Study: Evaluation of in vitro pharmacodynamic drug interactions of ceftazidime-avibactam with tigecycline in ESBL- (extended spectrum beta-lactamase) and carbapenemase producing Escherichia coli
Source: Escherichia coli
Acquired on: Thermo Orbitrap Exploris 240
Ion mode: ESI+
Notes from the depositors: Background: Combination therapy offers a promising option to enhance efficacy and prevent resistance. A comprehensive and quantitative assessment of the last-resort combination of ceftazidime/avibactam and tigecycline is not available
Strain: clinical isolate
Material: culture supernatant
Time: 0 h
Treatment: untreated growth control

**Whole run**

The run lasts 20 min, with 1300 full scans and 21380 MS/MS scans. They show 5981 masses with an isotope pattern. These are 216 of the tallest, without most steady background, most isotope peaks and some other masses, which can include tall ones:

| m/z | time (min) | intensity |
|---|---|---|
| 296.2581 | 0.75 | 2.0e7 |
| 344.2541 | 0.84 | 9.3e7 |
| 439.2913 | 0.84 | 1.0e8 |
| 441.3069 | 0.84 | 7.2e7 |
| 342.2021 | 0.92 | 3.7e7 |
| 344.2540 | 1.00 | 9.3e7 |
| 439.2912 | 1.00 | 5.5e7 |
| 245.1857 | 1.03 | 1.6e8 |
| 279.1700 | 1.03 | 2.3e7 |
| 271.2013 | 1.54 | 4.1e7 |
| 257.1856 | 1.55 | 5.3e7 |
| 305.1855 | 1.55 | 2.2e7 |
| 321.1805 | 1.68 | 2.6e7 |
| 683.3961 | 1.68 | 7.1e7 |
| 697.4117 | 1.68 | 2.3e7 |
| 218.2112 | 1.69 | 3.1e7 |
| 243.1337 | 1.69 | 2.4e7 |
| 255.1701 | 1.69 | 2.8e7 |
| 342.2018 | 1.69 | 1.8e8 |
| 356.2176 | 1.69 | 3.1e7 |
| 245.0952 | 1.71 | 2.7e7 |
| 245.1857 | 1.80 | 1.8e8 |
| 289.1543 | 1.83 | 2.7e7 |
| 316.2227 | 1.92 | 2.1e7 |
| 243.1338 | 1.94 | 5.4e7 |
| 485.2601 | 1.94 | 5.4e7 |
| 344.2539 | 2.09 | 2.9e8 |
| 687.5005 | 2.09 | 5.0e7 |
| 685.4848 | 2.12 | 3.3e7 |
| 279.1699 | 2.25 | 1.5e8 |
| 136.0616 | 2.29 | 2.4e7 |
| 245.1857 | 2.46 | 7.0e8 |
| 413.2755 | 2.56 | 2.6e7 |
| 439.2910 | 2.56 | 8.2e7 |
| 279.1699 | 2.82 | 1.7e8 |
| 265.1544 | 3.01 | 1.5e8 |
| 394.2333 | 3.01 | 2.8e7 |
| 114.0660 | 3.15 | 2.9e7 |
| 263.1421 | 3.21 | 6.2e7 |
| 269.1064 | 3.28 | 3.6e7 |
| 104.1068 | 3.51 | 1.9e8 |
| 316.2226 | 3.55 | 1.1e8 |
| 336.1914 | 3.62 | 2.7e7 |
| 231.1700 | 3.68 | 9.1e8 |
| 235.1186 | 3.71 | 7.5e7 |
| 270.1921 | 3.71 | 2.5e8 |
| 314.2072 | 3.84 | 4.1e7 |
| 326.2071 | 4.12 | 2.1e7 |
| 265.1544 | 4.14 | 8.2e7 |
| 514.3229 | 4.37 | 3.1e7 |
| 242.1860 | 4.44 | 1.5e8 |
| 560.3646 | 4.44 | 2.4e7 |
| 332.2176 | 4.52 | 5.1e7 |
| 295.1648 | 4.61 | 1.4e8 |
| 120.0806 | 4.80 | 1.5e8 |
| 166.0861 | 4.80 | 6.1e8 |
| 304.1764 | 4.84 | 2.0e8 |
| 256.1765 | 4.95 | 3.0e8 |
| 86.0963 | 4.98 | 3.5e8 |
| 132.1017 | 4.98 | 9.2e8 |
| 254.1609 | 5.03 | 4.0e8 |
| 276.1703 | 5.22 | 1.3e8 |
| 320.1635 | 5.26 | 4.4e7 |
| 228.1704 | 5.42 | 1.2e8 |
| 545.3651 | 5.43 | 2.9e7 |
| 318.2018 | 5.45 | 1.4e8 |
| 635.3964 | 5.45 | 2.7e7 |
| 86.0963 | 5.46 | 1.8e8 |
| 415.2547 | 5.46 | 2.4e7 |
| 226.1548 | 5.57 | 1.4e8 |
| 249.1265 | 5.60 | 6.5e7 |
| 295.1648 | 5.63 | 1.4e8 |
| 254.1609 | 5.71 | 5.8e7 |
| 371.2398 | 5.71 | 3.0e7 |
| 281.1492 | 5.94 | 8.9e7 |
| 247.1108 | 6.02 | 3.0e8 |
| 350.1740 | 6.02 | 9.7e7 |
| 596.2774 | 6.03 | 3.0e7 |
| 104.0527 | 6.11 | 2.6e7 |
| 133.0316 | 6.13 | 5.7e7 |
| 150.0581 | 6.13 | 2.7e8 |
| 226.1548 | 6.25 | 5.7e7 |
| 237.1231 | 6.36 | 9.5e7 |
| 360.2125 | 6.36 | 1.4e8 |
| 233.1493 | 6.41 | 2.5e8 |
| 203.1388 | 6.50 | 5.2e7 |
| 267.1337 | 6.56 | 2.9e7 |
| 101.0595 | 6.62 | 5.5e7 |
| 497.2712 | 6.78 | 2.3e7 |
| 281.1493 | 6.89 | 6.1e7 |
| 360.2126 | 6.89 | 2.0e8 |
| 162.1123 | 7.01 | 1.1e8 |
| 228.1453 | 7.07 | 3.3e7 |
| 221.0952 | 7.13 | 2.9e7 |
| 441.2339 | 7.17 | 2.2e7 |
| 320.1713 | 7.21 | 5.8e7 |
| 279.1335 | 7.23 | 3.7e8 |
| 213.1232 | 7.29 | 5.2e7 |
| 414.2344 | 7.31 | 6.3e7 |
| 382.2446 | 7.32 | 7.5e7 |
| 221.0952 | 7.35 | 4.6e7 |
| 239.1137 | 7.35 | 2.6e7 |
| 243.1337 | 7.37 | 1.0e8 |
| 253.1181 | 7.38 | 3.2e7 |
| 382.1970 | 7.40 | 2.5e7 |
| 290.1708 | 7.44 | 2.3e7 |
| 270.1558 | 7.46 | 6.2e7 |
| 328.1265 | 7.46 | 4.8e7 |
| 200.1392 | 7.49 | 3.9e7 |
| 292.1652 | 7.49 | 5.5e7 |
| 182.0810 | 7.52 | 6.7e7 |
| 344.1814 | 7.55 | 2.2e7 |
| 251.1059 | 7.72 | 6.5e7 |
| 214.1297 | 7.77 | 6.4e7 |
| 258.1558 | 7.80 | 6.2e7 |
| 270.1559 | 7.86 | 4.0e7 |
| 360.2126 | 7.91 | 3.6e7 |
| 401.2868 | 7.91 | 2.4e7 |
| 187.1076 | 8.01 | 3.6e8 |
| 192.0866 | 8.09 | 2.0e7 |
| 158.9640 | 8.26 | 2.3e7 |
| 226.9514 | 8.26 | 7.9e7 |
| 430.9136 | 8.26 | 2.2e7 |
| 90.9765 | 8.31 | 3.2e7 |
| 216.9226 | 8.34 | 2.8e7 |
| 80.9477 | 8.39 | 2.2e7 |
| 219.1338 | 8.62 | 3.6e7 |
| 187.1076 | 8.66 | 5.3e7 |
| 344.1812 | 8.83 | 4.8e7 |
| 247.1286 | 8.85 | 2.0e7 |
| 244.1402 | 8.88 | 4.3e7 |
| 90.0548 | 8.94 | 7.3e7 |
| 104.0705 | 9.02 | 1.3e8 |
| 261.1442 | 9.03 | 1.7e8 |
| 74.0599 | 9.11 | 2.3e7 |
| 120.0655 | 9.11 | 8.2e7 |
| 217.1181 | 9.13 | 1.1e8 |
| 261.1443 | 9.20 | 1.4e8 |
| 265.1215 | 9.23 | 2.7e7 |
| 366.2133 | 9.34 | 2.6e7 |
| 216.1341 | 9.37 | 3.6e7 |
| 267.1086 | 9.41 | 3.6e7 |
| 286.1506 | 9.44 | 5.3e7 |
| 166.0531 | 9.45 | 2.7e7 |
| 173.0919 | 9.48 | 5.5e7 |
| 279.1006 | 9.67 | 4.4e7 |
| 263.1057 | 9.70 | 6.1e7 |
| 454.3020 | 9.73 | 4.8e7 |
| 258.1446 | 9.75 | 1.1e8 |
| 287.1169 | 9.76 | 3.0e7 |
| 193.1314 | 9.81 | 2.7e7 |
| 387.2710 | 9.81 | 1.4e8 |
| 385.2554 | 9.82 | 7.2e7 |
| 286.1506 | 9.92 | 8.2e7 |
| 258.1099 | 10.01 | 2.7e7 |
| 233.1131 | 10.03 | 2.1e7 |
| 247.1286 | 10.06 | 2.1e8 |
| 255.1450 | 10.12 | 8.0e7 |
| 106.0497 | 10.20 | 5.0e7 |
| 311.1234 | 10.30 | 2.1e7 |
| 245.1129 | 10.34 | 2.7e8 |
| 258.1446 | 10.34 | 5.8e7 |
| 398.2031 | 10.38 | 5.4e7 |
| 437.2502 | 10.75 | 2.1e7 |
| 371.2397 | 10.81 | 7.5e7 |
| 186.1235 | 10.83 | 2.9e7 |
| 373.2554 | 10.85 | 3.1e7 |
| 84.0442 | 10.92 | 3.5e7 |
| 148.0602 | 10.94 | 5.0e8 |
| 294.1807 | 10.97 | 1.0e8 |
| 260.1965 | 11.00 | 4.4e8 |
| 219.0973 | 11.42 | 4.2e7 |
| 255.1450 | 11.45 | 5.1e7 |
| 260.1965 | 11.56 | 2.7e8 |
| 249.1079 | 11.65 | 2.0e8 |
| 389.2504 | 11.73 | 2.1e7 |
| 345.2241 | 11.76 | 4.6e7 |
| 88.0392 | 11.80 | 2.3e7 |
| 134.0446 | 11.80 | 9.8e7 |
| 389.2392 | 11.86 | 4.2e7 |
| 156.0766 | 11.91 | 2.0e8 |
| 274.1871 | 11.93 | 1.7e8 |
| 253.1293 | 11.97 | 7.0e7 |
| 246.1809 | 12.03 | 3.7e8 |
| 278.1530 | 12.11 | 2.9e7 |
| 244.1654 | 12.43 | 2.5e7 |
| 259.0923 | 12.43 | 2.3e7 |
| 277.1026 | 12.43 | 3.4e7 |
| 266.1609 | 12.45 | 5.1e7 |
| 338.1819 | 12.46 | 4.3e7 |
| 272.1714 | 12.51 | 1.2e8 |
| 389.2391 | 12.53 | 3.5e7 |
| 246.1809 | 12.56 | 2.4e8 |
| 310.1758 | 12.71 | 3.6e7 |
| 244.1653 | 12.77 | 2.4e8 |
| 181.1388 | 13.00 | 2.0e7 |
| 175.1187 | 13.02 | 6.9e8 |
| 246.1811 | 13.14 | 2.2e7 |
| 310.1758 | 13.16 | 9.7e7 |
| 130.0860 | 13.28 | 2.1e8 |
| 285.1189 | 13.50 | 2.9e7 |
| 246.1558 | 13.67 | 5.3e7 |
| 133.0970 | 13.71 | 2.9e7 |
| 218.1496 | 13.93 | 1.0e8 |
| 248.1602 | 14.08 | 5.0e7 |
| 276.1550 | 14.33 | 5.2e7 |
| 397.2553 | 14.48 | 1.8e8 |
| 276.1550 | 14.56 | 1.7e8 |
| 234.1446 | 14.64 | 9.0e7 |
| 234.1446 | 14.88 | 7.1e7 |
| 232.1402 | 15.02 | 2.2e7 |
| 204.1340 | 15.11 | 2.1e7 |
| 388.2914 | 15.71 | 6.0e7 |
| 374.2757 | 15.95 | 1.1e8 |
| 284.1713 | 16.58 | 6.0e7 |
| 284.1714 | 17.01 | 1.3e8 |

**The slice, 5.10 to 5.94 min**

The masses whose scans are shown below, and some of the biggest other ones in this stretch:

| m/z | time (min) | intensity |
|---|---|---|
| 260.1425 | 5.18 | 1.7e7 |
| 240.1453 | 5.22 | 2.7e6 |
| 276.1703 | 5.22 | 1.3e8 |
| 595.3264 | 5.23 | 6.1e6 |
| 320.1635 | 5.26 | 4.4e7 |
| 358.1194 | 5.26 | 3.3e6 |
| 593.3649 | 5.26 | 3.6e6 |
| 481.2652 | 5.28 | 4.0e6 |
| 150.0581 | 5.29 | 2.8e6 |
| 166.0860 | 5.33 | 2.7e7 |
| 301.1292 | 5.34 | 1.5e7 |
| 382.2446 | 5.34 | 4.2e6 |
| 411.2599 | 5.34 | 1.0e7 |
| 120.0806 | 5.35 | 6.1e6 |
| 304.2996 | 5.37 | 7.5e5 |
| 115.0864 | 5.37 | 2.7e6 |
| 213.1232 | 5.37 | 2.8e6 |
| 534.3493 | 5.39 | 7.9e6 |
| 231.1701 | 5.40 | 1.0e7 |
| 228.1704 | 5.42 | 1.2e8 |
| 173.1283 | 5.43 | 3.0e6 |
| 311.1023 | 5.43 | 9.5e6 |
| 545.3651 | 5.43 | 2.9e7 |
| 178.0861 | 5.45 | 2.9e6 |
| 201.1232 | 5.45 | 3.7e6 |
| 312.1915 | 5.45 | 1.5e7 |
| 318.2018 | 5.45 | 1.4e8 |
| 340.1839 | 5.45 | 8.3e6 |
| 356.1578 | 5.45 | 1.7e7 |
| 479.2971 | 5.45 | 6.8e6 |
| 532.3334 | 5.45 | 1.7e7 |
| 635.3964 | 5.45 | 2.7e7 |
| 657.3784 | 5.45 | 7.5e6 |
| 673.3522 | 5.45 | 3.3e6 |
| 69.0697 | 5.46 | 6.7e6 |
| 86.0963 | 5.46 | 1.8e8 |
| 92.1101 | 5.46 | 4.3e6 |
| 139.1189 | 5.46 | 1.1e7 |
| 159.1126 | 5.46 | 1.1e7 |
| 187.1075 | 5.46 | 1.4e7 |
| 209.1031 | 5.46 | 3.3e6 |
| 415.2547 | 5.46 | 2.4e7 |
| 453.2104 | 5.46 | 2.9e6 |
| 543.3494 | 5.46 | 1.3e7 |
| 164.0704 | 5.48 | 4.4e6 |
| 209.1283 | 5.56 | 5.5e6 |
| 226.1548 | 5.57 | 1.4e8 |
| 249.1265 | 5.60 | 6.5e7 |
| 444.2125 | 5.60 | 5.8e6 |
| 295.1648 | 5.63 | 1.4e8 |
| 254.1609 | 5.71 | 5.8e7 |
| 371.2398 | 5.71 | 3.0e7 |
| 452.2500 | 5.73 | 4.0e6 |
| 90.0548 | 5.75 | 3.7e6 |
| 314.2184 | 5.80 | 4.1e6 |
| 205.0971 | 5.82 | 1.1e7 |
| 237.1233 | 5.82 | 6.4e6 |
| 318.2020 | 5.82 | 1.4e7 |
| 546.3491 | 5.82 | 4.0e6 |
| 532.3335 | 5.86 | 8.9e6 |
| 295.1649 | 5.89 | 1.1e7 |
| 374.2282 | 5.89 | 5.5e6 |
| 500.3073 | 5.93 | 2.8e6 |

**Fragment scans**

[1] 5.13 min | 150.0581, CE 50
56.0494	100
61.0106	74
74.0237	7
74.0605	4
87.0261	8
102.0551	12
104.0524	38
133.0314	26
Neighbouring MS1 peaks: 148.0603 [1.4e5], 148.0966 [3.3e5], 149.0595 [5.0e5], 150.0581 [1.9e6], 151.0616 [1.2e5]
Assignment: Putatively Methionine (C5H11NO2S, [M+H]+): CSCCC(N)C(=O)O.
Peaks: m/z 56.0494 C3H6N+ (C2H6O2S lost) | m/z 61.0106 C2H5S+ (C3H7NO2 lost) | m/z 74.0237 C2H4NO2+ (C3H8S lost) | m/z 74.0605 C3H8NO+ (C2H4OS lost) | m/z 87.0261 C4H7S+ (CH5NO2 lost) | m/z 102.0551 C4H8NO2+ (CH4S lost) | m/z 104.0524 C4H10NS+ (CH2O2 lost) | m/z 133.0314 C5H9O2S+ (NH3 lost)

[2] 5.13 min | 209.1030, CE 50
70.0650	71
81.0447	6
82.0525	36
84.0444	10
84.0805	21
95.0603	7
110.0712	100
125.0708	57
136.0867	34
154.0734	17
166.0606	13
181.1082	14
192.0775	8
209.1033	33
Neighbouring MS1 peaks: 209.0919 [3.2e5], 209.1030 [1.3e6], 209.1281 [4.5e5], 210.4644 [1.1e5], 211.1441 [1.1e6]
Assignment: The ion is C9H13N4O2+.
Peaks: m/z 70.0650 C4H8N+ | m/z 81.0447 C4H5N2+ | m/z 84.0444 C4H6NO+ | m/z 84.0805 C5H10N+ | m/z 95.0603 C5H7N2+ | m/z 110.0712 C5H8N3+ (C4H5NO2 lost) | m/z 125.0708 C6H9N2O+ (C3H4N2O lost) | m/z 136.0867 C7H10N3+ (C2H3NO2 lost) | m/z 154.0734 C7H10N2O2+• | m/z 166.0606 C7H8N3O2+ (C2H5N lost) | m/z 181.1082 C8H13N4O+ (CO lost) | m/z 192.0775 C9H10N3O2+ (NH3 lost) | m/z 209.1033 precursor

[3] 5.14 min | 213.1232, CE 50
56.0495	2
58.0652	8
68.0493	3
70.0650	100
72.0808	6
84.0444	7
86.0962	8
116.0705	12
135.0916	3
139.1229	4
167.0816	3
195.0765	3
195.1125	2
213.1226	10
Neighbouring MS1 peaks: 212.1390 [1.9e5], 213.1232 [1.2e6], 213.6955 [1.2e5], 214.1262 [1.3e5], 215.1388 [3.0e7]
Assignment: The ion is C10H17N2O3+. Possibly formed in the source.
Peaks: m/z 58.0652 C3H8N+ | m/z 70.0650 C4H8N+ | m/z 72.0808 C4H10N+ | m/z 84.0444 C4H6NO+ | m/z 86.0962 C5H12N+ | m/z 116.0705 C5H10NO2+ (C5H7NO lost) | m/z 139.1229 C8H15N2+ (C2H2O3 lost) | m/z 213.1226 precursor

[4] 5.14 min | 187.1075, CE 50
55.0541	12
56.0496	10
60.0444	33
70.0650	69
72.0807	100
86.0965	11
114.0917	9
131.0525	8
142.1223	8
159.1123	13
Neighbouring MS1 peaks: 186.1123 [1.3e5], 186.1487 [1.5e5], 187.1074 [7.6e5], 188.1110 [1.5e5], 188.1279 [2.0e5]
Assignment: The ion is C8H15N2O3+.
Possible structures for C8H14N2O3 [M+H]+ (probability): 3-(hydroxymethyl)-6-propan-2-ylpiperazine-2,5-dione, CC(C)C1NC(=O)C(CO)NC1=O, p=33% | not listed, p=67%
Peaks: m/z 55.0541 C4H7+ | m/z 56.0496 C3H6N+ | m/z 60.0444 C2H6NO+ | m/z 70.0650 C4H8N+ | m/z 72.0807 C4H10N+ | m/z 86.0965 C5H12N+ | m/z 114.0917 C6H12NO+ (C2H3NO2 lost) | m/z 159.1123 C7H15N2O2+ (CO lost)

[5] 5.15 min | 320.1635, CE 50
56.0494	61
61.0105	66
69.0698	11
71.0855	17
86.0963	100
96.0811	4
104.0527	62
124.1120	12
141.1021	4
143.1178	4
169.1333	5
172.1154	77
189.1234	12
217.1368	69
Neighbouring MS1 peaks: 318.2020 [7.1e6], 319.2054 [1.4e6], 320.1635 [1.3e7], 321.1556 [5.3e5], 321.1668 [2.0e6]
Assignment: Ion C13H26N3O4S+, likely [M+H]+ of C13H25N3O4S; structure open.
Possible structures for C13H25N3O4S [M+H]+ (probability): Met-Ile-Gly, CCC(C)C(NC(=O)C(N)CCSC)C(=O)NCC(=O)O, p=35% | Met-Leu-Gly, CSCCC(N)C(=O)NC(CC(C)C)C(=O)NCC(=O)O, p=8% | not listed, p=57%
Peaks: m/z 56.0494 C3H6N+ | m/z 61.0105 C2H5S+ | m/z 69.0698 C5H9+ | m/z 71.0855 C5H11+ | m/z 86.0963 C5H12N+ | m/z 96.0811 C6H10N+ | m/z 104.0527 C4H10NS+ | m/z 124.1120 C8H14N+ | m/z 141.1021 C7H13N2O+ | m/z 143.1178 C7H15N2O+ | m/z 169.1333 C9H17N2O+ | m/z 172.1154 C9H18NS+ | m/z 189.1234 C8H17N2O3+ | m/z 217.1368 C10H21N2OS+

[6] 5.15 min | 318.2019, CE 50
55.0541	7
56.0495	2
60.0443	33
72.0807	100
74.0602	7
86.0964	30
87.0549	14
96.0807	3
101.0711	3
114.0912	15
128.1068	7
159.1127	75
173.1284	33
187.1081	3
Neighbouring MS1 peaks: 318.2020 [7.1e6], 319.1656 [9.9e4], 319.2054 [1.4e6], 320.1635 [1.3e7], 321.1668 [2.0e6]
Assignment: Ion C14H28N3O5+, likely [M+H]+ of C14H27N3O5; structure open.
Possible structures for C14H27N3O5 [M+H]+ (probability): Ser-Val-Leu, CC(C)CC(NC(=O)C(NC(=O)C(N)CO)C(C)C)C(=O)O, p=12% | Ser-Leu-Val, CC(C)CC(NC(=O)C(N)CO)C(=O)NC(C(=O)O)C(C)C, p=6% | Ser-Val-Ile, CCC(C)C(NC(=O)C(NC(=O)C(N)CO)C(C)C)C(=O)O, p=4% | not listed, p=78%
Peaks: m/z 55.0541 C4H7+ | m/z 60.0443 C2H6NO+ | m/z 72.0807 C4H10N+ | m/z 74.0602 C3H8NO+ | m/z 86.0964 C5H12N+ | m/z 87.0549 C3H7N2O+ | m/z 114.0912 C6H12NO+ | m/z 128.1068 C7H14NO+ | m/z 159.1127 C7H15N2O2+ | m/z 173.1284 C8H17N2O2+

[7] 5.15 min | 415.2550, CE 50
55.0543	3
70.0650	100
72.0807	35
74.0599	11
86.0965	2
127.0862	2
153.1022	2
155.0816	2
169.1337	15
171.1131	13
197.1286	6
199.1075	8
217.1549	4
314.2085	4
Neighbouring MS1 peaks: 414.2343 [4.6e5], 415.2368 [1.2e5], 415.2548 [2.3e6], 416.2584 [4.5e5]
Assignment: Ion C19H35N4O6+, likely [M+H]+ of C19H34N4O6; structure open.
Possible structures for C19H34N4O6 [M+H]+ (probability): CC(C)C(NC(=O)C(NC(=O)C1CCCN1C(=O)C(N)C(C)O)C(C)C)C(=O)O (in silico), p=21% | not listed, p=79%
Peaks: m/z 70.0650 C4H8N+ | m/z 72.0807 C4H10N+ | m/z 74.0599 C3H8NO+ | m/z 169.1337 C9H17N2O+ | m/z 171.1131 C8H15N2O2+ | m/z 197.1286 C10H17N2O2+ | m/z 199.1075 C9H15N2O3+ | m/z 217.1549 C10H21N2O3+

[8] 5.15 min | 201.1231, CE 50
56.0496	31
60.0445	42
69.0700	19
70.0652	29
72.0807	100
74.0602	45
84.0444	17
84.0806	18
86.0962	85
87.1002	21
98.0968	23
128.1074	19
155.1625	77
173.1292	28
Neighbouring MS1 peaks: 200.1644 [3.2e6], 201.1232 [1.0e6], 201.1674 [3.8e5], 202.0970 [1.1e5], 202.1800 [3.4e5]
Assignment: The ion is C9H17N2O3+. Likely class: Carboxylic acids and derivatives.
Possible structures (probability): CC(C)CC1N=C(O)C(CO)N=C1O as [M+H]+, p=15% | Cyclo-(Ile-Ser), CCC(C)C1NC(=O)C(CO)NC1=O as [M+H]+, p=7% | Serylleucine, CC(C)CC(NC(=O)C(N)CO)C(=O)O as [M+H-H2O]+, p=5% | Ser-Ile, CCC(C)C(NC(=O)C(N)CO)C(=O)O as [M+H-H2O]+, p=4% | not listed, p=69%
Peaks: m/z 56.0496 C3H6N+ | m/z 60.0445 C2H6NO+ | m/z 69.0700 C5H9+ | m/z 70.0652 C4H8N+ | m/z 72.0807 C4H10N+ | m/z 74.0602 C3H8NO+ | m/z 84.0444 C4H6NO+ | m/z 84.0806 C5H10N+ | m/z 86.0962 C5H12N+ | m/z 98.0968 C6H12N+ | m/z 128.1074 C7H14NO+ (C2H3NO2 lost) | m/z 173.1292 C8H17N2O2+ (CO lost)

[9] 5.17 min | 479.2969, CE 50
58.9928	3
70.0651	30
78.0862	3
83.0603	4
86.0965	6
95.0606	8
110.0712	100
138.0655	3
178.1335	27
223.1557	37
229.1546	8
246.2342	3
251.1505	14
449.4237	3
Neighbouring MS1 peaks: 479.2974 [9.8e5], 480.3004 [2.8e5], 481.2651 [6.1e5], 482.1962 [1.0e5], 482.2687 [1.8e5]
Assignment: Ion C23H39N6O5+, likely [M+H]+ of C23H38N6O5; structure open.
Possible structures for C23H38N6O5 [M+H]+ (probability): CC(C)CC(NC(=O)C1CCCN1C(=O)C(CC(C)C)NC(=O)C(N)Cc1cnc[nH]1)C(=O)O (in silico), p=8% | CCC(C)C(NC(=O)C1CCCN1C(=O)C(NC(=O)C(N)Cc1cnc[nH]1)C(C)CC)C(=O)O (in silico), p=3% | CCC(C)C(NC(=O)C1CCCN1C(=O)C(CC(C)C)NC(=O)C(N)Cc1cnc[nH]1)C(=O)O (in silico), p=3% | CCC(C)C(NC(=O)C(N)Cc1cnc[nH]1)C(=O)N1CCCC1C(=O)NC(CC(C)C)C(=O)O (in silico), p=3% | not listed, p=83%
Peaks: m/z 70.0651 C4H8N+ | m/z 83.0603 C4H7N2+ | m/z 86.0965 C5H12N+ | m/z 95.0606 C5H7N2+ | m/z 110.0712 C5H8N3+ | m/z 178.1335 C10H16N3+ | m/z 223.1557 C11H19N4O+ | m/z 229.1546 C11H21N2O3+ | m/z 251.1505 C12H19N4O2+

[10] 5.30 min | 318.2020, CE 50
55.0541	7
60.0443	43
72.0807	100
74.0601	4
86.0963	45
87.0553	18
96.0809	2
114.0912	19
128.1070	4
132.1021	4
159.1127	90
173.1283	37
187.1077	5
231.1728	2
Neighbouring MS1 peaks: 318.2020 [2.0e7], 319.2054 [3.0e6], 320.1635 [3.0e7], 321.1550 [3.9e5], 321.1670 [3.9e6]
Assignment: Ion C14H28N3O5+, likely [M+H]+ of C14H27N3O5; structure open. Likely class: Carboxylic acids and derivatives.
Possible structures for C14H27N3O5 [M+H]+ (probability): Ser-Val-Leu, CC(C)CC(NC(=O)C(NC(=O)C(N)CO)C(C)C)C(=O)O, p=12% | Ser-Leu-Val, CC(C)CC(NC(=O)C(N)CO)C(=O)NC(C(=O)O)C(C)C, p=6% | Ser-Val-Ile, CCC(C)C(NC(=O)C(NC(=O)C(N)CO)C(C)C)C(=O)O, p=4% | not listed, p=78%
Peaks: m/z 55.0541 C4H7+ | m/z 60.0443 C2H6NO+ | m/z 72.0807 C4H10N+ | m/z 86.0963 C5H12N+ | m/z 87.0553 C3H7N2O+ | m/z 114.0912 C6H12NO+ | m/z 128.1070 C7H14NO+ | m/z 159.1127 C7H15N2O2+ | m/z 173.1283 C8H17N2O2+ | m/z 187.1077 C8H15N2O3+

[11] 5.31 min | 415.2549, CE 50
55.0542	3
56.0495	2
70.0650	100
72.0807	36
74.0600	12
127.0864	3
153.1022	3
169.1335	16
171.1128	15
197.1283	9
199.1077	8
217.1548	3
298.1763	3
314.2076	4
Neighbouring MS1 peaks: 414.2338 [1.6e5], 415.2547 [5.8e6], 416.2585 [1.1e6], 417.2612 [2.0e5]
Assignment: Ion C19H35N4O6+, likely [M+H]+ of C19H34N4O6; structure open.
Possible structures for C19H34N4O6 [M+H]+ (probability): CC(C)C(NC(=O)C(NC(=O)C1CCCN1C(=O)C(N)C(C)O)C(C)C)C(=O)O (in silico), p=21% | not listed, p=79%
Peaks: m/z 70.0650 C4H8N+ | m/z 72.0807 C4H10N+ | m/z 74.0600 C3H8NO+ | m/z 169.1335 C9H17N2O+ | m/z 171.1128 C8H15N2O2+ | m/z 197.1283 C10H17N2O2+ | m/z 199.1077 C9H15N2O3+ | m/z 314.2076 C15H28N3O4+

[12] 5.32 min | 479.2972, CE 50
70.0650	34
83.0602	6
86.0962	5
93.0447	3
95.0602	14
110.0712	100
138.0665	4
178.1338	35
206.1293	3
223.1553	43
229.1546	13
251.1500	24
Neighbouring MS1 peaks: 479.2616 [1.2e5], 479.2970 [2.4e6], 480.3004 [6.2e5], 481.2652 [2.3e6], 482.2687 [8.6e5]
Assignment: The ion is C23H39N6O5+.
Peaks: m/z 70.0650 C4H8N+ | m/z 83.0602 C4H7N2+ | m/z 86.0962 C5H12N+ | m/z 95.0602 C5H7N2+ | m/z 110.0712 C5H8N3+ | m/z 178.1338 C10H16N3+ | m/z 223.1553 C11H19N4O+ | m/z 229.1546 C11H21N2O3+ | m/z 251.1500 C12H19N4O2+

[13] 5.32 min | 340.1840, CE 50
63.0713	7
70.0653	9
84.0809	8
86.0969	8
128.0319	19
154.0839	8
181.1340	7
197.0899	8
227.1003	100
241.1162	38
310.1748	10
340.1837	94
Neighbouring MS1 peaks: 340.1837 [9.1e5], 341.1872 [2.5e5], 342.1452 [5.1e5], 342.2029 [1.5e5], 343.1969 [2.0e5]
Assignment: Elutes with scan 6, and together they fit one molecule, C14H27N3O5, as [M+H]+ there and [M+Na]+ here. So this ion is probably C14H27N3NaO5+.
Possible structures for C14H27N3O5 [M+Na]+ (probability): Val-Ser-Leu, CC(C)CC(NC(=O)C(CO)NC(=O)C(N)C(C)C)C(=O)O, p=13% | Val-Ser-Ile, CCC(C)C(NC(=O)C(CO)NC(=O)C(N)C(C)C)C(=O)O, p=5% | Ser-Val-Leu, CC(C)CC(NC(=O)C(NC(=O)C(N)CO)C(C)C)C(=O)O, p=4% | not listed, p=78%
Peaks: m/z 70.0653 C4H8N+ | m/z 84.0809 C5H10N+ | m/z 86.0969 C5H12N+ | m/z 128.0319 C3H7NNaO3+ | m/z 154.0839 C6H13NNaO2+ | m/z 181.1340 C10H17N2O+ | m/z 197.0899 C7H14N2NaO3+ | m/z 227.1003 C8H16N2NaO4+ | m/z 241.1162 C9H18N2NaO4+ (C5H9NO lost) | m/z 340.1837 precursor

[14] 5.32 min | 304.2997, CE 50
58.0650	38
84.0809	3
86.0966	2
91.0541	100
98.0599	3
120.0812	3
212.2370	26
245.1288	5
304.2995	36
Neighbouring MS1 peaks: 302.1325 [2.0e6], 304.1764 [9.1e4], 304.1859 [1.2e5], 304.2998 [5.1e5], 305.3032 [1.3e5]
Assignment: The ion is C21H38N+.
Peaks: m/z 58.0650 C3H8N+ | m/z 91.0541 C7H7+ | m/z 212.2370 C14H30N+ (C7H8 lost) | m/z 304.2995 precursor

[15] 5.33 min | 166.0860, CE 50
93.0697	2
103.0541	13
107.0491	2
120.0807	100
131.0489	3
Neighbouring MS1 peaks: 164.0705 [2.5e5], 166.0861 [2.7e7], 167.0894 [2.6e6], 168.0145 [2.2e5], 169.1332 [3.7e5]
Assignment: Level 2: Phenylalanine | C9H11NO2 | [M+H]+ | NC(Cc1ccccc1)C(=O)O.
Peaks: m/z 93.0697 C7H9+ (C2H3NO2 lost) | m/z 103.0541 C8H7+ (CH5NO2 lost) | m/z 107.0491 C7H7O+ (C2H5NO lost) | m/z 120.0807 C8H10N+ (CH2O2 lost) | m/z 131.0489 C9H7O+ (H2O + NH3 lost)

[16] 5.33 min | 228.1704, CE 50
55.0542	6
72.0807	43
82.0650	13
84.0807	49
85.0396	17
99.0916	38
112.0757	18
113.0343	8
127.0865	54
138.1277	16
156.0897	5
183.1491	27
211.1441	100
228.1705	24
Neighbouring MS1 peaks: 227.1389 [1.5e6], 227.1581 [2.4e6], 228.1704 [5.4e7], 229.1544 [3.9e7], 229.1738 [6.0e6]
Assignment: The ion is C11H22N3O2+.
Peaks: m/z 55.0542 C4H7+ | m/z 72.0807 C4H10N+ | m/z 82.0650 C5H8N+ | m/z 84.0807 C5H10N+ | m/z 85.0396 C3H5N2O+ | m/z 99.0916 C5H11N2+ | m/z 112.0757 C6H10NO+ | m/z 113.0343 C4H5N2O2+ | m/z 127.0865 C6H11N2O+ | m/z 138.1277 C9H16N+ (C2H6N2O2 lost) | m/z 183.1491 C10H19N2O+ (CH3NO lost) | m/z 211.1441 C11H19N2O2+ (NH3 lost) | m/z 228.1705 precursor

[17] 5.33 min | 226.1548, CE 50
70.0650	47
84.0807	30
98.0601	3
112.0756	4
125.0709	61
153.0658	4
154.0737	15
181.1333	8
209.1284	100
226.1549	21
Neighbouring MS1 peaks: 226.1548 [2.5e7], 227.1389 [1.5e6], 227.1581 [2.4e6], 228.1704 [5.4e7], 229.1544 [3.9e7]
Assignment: The ion is C11H20N3O2+.
Peaks: m/z 70.0650 C4H8N+ | m/z 84.0807 C5H10N+ | m/z 112.0756 C6H10NO+ | m/z 125.0709 C6H9N2O+ | m/z 154.0737 C7H10N2O2+• | m/z 181.1333 C10H17N2O+ (CH3NO lost) | m/z 209.1284 C11H17N2O2+ (NH3 lost) | m/z 226.1549 precursor

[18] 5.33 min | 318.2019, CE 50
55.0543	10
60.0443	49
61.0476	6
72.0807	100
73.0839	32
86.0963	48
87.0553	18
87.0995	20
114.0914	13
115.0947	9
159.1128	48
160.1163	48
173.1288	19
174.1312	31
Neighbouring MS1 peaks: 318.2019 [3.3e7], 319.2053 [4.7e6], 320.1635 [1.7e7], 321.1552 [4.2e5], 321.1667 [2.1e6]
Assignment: Ion C14H28N3O5+, likely [M+H]+ of C14H27N3O5; structure open.
Peaks: m/z 55.0543 C4H7+ | m/z 60.0443 C2H6NO+ | m/z 72.0807 C4H10N+ | m/z 86.0963 C5H12N+ | m/z 87.0553 C3H7N2O+ | m/z 114.0914 C6H12NO+ | m/z 159.1128 C7H15N2O2+ | m/z 173.1288 C8H17N2O2+

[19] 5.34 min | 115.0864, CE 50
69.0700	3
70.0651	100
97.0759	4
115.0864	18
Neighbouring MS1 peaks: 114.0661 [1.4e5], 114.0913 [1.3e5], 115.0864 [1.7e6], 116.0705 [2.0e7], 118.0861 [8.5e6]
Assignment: The ion is C5H11N2O+. Likely class: Carboxylic acids and derivatives. Possibly formed in the source.
Peaks: m/z 70.0651 C4H8N+ (CH3NO lost) | m/z 97.0759 C5H9N2+ (H2O lost) | m/z 115.0864 precursor

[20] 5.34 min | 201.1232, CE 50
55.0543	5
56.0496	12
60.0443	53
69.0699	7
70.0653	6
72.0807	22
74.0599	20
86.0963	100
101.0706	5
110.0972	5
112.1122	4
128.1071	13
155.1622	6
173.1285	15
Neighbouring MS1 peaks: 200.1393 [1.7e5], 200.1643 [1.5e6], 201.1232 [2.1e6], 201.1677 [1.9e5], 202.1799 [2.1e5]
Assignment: The ion is C9H17N2O3+.
Peaks: m/z 55.0543 C4H7+ | m/z 56.0496 C3H6N+ | m/z 60.0443 C2H6NO+ | m/z 69.0699 C5H9+ | m/z 70.0653 C4H8N+ | m/z 72.0807 C4H10N+ | m/z 74.0599 C3H8NO+ | m/z 86.0963 C5H12N+ | m/z 101.0706 C4H9N2O+ | m/z 110.0972 C7H12N+ (C2H5NO3 lost) | m/z 112.1122 C7H14N+ (C2H3NO3 lost) | m/z 128.1071 C7H14NO+ (C2H3NO2 lost) | m/z 173.1285 C8H17N2O2+ (CO lost)

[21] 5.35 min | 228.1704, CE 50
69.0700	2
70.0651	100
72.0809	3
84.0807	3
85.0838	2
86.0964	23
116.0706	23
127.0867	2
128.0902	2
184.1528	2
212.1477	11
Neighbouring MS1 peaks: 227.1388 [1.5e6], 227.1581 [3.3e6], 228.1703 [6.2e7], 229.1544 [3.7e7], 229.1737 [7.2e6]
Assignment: The ion is C11H22N3O2+.
Peaks: m/z 70.0651 C4H8N+ | m/z 86.0964 C5H12N+ | m/z 116.0706 C5H10NO2+

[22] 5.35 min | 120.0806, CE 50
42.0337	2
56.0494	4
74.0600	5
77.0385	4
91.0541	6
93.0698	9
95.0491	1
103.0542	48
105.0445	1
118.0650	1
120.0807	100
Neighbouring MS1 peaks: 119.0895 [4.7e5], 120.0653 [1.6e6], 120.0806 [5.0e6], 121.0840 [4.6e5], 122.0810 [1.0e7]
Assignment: The ion is C8H10N+. Possibly formed in the source.
Peaks: m/z 56.0494 C3H6N+ (C5H4 lost) | m/z 77.0385 C6H5+ (C2H5N lost) | m/z 91.0541 C7H7+ (CH3N lost) | m/z 93.0698 C7H9+ (HCN lost) | m/z 103.0542 C8H7+ (NH3 lost) | m/z 120.0807 precursor

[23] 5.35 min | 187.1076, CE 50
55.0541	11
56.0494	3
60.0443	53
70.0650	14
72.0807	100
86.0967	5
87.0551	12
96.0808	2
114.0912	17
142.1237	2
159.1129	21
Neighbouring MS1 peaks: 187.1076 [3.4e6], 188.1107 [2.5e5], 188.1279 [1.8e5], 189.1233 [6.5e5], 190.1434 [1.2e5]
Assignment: The ion is C8H15N2O3+. Likely class: Carboxylic acids and derivatives. Possibly formed in the source.
Peaks: m/z 55.0541 C4H7+ | m/z 60.0443 C2H6NO+ | m/z 70.0650 C4H8N+ | m/z 72.0807 C4H10N+ | m/z 86.0967 C5H12N+ | m/z 87.0551 C3H7N2O+ | m/z 114.0912 C6H12NO+ (C2H3NO2 lost) | m/z 159.1129 C7H15N2O2+ (CO lost)

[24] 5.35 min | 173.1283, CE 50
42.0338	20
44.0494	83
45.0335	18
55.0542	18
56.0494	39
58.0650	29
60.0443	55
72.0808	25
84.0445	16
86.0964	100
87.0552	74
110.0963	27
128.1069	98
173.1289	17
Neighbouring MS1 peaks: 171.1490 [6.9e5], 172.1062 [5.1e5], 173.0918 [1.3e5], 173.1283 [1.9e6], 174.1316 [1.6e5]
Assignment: The ion is C8H17N2O2+.
Peaks: m/z 42.0338 C2H4N+ | m/z 44.0494 C2H6N+ | m/z 45.0335 C2H5O+ | m/z 55.0542 C4H7+ | m/z 56.0494 C3H6N+ | m/z 58.0650 C3H8N+ | m/z 60.0443 C2H6NO+ | m/z 72.0808 C4H10N+ | m/z 84.0445 C4H6NO+ (C4H11NO lost) | m/z 86.0964 C5H12N+ (C3H5NO2 lost) | m/z 87.0552 C3H7N2O+ (C5H10O lost) | m/z 110.0963 C7H12N+ (CH5NO2 lost) | m/z 128.1069 C7H14NO+ (CH3NO lost) | m/z 173.1289 precursor

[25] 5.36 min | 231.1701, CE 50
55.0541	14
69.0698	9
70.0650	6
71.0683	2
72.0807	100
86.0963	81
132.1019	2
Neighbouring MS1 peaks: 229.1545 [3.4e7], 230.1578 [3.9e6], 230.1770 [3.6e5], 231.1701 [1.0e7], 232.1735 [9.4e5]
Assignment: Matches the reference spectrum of ValylIsoleucine. Formula C11H22N2O3, ion [M+H]+, structure CCC(C)C(NC(=O)C(N)C(C)C)C(=O)O. Isomers are not excluded.
Peaks: m/z 55.0541 C4H7+ | m/z 70.0650 C4H8N+ | m/z 72.0807 C4H10N+ | m/z 86.0963 C5H12N+ | m/z 132.1019 C6H14NO2+ (C5H9NO lost)

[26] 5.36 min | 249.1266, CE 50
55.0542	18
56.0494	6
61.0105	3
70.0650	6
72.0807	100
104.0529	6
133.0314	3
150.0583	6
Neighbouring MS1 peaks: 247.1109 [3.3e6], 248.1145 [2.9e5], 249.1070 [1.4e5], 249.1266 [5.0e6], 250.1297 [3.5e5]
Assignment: [M+H]+ of C10H20N2O3S; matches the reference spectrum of CSCCC(NC(=O)C(N)C(C)C)C(=O)O.
Peaks: m/z 55.0542 C4H7+ | m/z 56.0494 C3H6N+ | m/z 70.0650 C4H8N+ | m/z 72.0807 C4H10N+ valine immonium | m/z 104.0529 C4H10NS+ | m/z 133.0314 C5H9O2S+ (*C(CCSC)C(=O)O) | m/z 150.0583 C5H12NO2S+ (*NC(CCSC)C(=O)O)

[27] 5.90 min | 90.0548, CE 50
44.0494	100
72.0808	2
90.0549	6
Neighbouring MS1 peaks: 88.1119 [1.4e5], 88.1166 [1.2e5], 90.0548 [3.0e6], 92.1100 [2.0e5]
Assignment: The ion is C3H8NO2+. Possibly formed in the source.
Peaks: m/z 44.0494 C2H6N+ (CH2O2 lost) | m/z 90.0549 precursor

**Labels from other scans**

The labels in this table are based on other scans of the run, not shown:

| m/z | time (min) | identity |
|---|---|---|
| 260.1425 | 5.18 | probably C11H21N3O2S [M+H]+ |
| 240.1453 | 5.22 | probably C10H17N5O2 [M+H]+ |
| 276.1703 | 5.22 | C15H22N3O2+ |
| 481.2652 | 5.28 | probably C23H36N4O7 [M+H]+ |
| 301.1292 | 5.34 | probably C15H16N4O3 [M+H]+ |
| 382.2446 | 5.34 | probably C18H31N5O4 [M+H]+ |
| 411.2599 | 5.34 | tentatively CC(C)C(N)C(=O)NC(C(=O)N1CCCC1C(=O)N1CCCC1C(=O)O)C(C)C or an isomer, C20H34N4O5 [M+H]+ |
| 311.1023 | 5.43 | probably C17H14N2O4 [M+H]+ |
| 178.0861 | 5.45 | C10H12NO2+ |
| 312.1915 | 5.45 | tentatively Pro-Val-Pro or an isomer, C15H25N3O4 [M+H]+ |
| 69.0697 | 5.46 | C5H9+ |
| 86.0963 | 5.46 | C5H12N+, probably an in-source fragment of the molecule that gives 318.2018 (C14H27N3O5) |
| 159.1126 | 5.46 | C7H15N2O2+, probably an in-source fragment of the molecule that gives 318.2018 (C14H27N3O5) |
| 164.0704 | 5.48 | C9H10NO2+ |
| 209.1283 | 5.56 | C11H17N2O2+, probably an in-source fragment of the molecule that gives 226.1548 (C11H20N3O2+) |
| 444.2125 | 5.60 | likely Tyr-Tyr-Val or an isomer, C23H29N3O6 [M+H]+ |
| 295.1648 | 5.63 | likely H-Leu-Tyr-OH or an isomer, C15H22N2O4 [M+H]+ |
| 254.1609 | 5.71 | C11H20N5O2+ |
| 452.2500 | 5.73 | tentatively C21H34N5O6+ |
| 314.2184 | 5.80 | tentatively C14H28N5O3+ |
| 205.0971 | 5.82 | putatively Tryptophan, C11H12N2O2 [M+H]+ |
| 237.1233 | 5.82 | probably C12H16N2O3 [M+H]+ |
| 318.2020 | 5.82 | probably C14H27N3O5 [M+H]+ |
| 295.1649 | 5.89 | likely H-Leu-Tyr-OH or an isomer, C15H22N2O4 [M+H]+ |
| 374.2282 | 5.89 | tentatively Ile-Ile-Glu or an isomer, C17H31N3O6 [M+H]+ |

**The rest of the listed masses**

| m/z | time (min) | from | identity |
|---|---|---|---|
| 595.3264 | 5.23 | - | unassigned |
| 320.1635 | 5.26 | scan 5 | probably C13H25N3O4S [M+H]+ |
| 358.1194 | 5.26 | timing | probably [M+K]+ of the molecule that gives 320.1635 (C13H25N3O4S) |
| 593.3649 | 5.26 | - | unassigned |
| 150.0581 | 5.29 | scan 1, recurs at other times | putatively Methionine, C5H11NO2S [M+H]+ (perhaps background, or a peak's tail) |
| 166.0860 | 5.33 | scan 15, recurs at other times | putatively Phenylalanine, C9H11NO2 [M+H]+ (perhaps background, or a peak's tail) |
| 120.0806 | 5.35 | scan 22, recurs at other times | C8H10N+ (perhaps background, or a peak's tail) |
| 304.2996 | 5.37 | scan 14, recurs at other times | C21H38N+ (perhaps background, or a peak's tail) |
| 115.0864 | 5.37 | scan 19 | C5H11N2O+ |
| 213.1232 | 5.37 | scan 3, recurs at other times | C10H17N2O3+ (perhaps background, or a peak's tail) |
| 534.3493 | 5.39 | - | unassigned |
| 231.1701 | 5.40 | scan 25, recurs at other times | putatively ValylIsoleucine or an isomer, C11H22N2O3 [M+H]+ (perhaps background, or a peak's tail) |
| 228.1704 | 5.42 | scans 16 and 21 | C11H22N3O2+ |
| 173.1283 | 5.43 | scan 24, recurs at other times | C8H17N2O2+ (perhaps background, or a peak's tail) |
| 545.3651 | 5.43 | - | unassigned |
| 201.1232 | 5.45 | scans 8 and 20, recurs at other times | C9H17N2O3+ (perhaps background, or a peak's tail) |
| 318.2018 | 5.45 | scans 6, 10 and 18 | probably C14H27N3O5 [M+H]+ |
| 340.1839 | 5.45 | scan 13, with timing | probably [M+Na]+ of the molecule that gives 318.2018 (C14H27N3O5) |
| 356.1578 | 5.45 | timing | probably [M+K]+ of the molecule that gives 318.2018 (C14H27N3O5) |
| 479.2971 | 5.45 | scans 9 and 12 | probably C23H38N6O5 [M+H]+ |
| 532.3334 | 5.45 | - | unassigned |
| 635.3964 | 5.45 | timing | probably [2M+H]+ of the molecule that gives 318.2018 (C14H27N3O5) |
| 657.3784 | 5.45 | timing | probably [2M+Na]+ of the molecule that gives 318.2018 (C14H27N3O5) |
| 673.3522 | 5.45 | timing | probably [2M+K]+ of the molecule that gives 318.2018 (C14H27N3O5) |
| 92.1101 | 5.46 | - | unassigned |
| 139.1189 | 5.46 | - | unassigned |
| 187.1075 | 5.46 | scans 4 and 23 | C8H15N2O3+ |
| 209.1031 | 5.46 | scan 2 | C9H13N4O2+ |
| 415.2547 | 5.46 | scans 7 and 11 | probably C19H34N4O6 [M+H]+ |
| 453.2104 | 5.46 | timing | probably [M+K]+ of the molecule that gives 415.2547 (C19H34N4O6) |
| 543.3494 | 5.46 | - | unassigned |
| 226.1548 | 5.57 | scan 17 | C11H20N3O2+ |
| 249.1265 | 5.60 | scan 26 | putatively CSCCC(NC(=O)C(N)C(C)C)C(=O)O, C10H20N2O3S [M+H]+ |
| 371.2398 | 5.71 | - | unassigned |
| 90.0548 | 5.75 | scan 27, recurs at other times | C3H8NO2+ (perhaps background, or a peak's tail) |
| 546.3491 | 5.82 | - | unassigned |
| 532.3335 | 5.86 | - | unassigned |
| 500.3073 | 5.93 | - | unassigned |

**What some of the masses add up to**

- At 5.26 min, 2 masses probably come from one molecule, C13H25N3O4S: 320.1635 [M+H]+ and 358.1194 [M+K]+.
- At 5.45 min, 8 masses probably come from one molecule, C14H27N3O5: 318.2018 [M+H]+, 340.1839 [M+Na]+, 356.1578 [M+K]+, 635.3964 [2M+H]+, 657.3784 [2M+Na]+, 673.3522 [2M+K]+, 86.0963 fragment and 159.1126 fragment.
- At 5.46 min, 2 masses probably come from one molecule, C19H34N4O6: 415.2547 [M+H]+ and 453.2104 [M+K]+.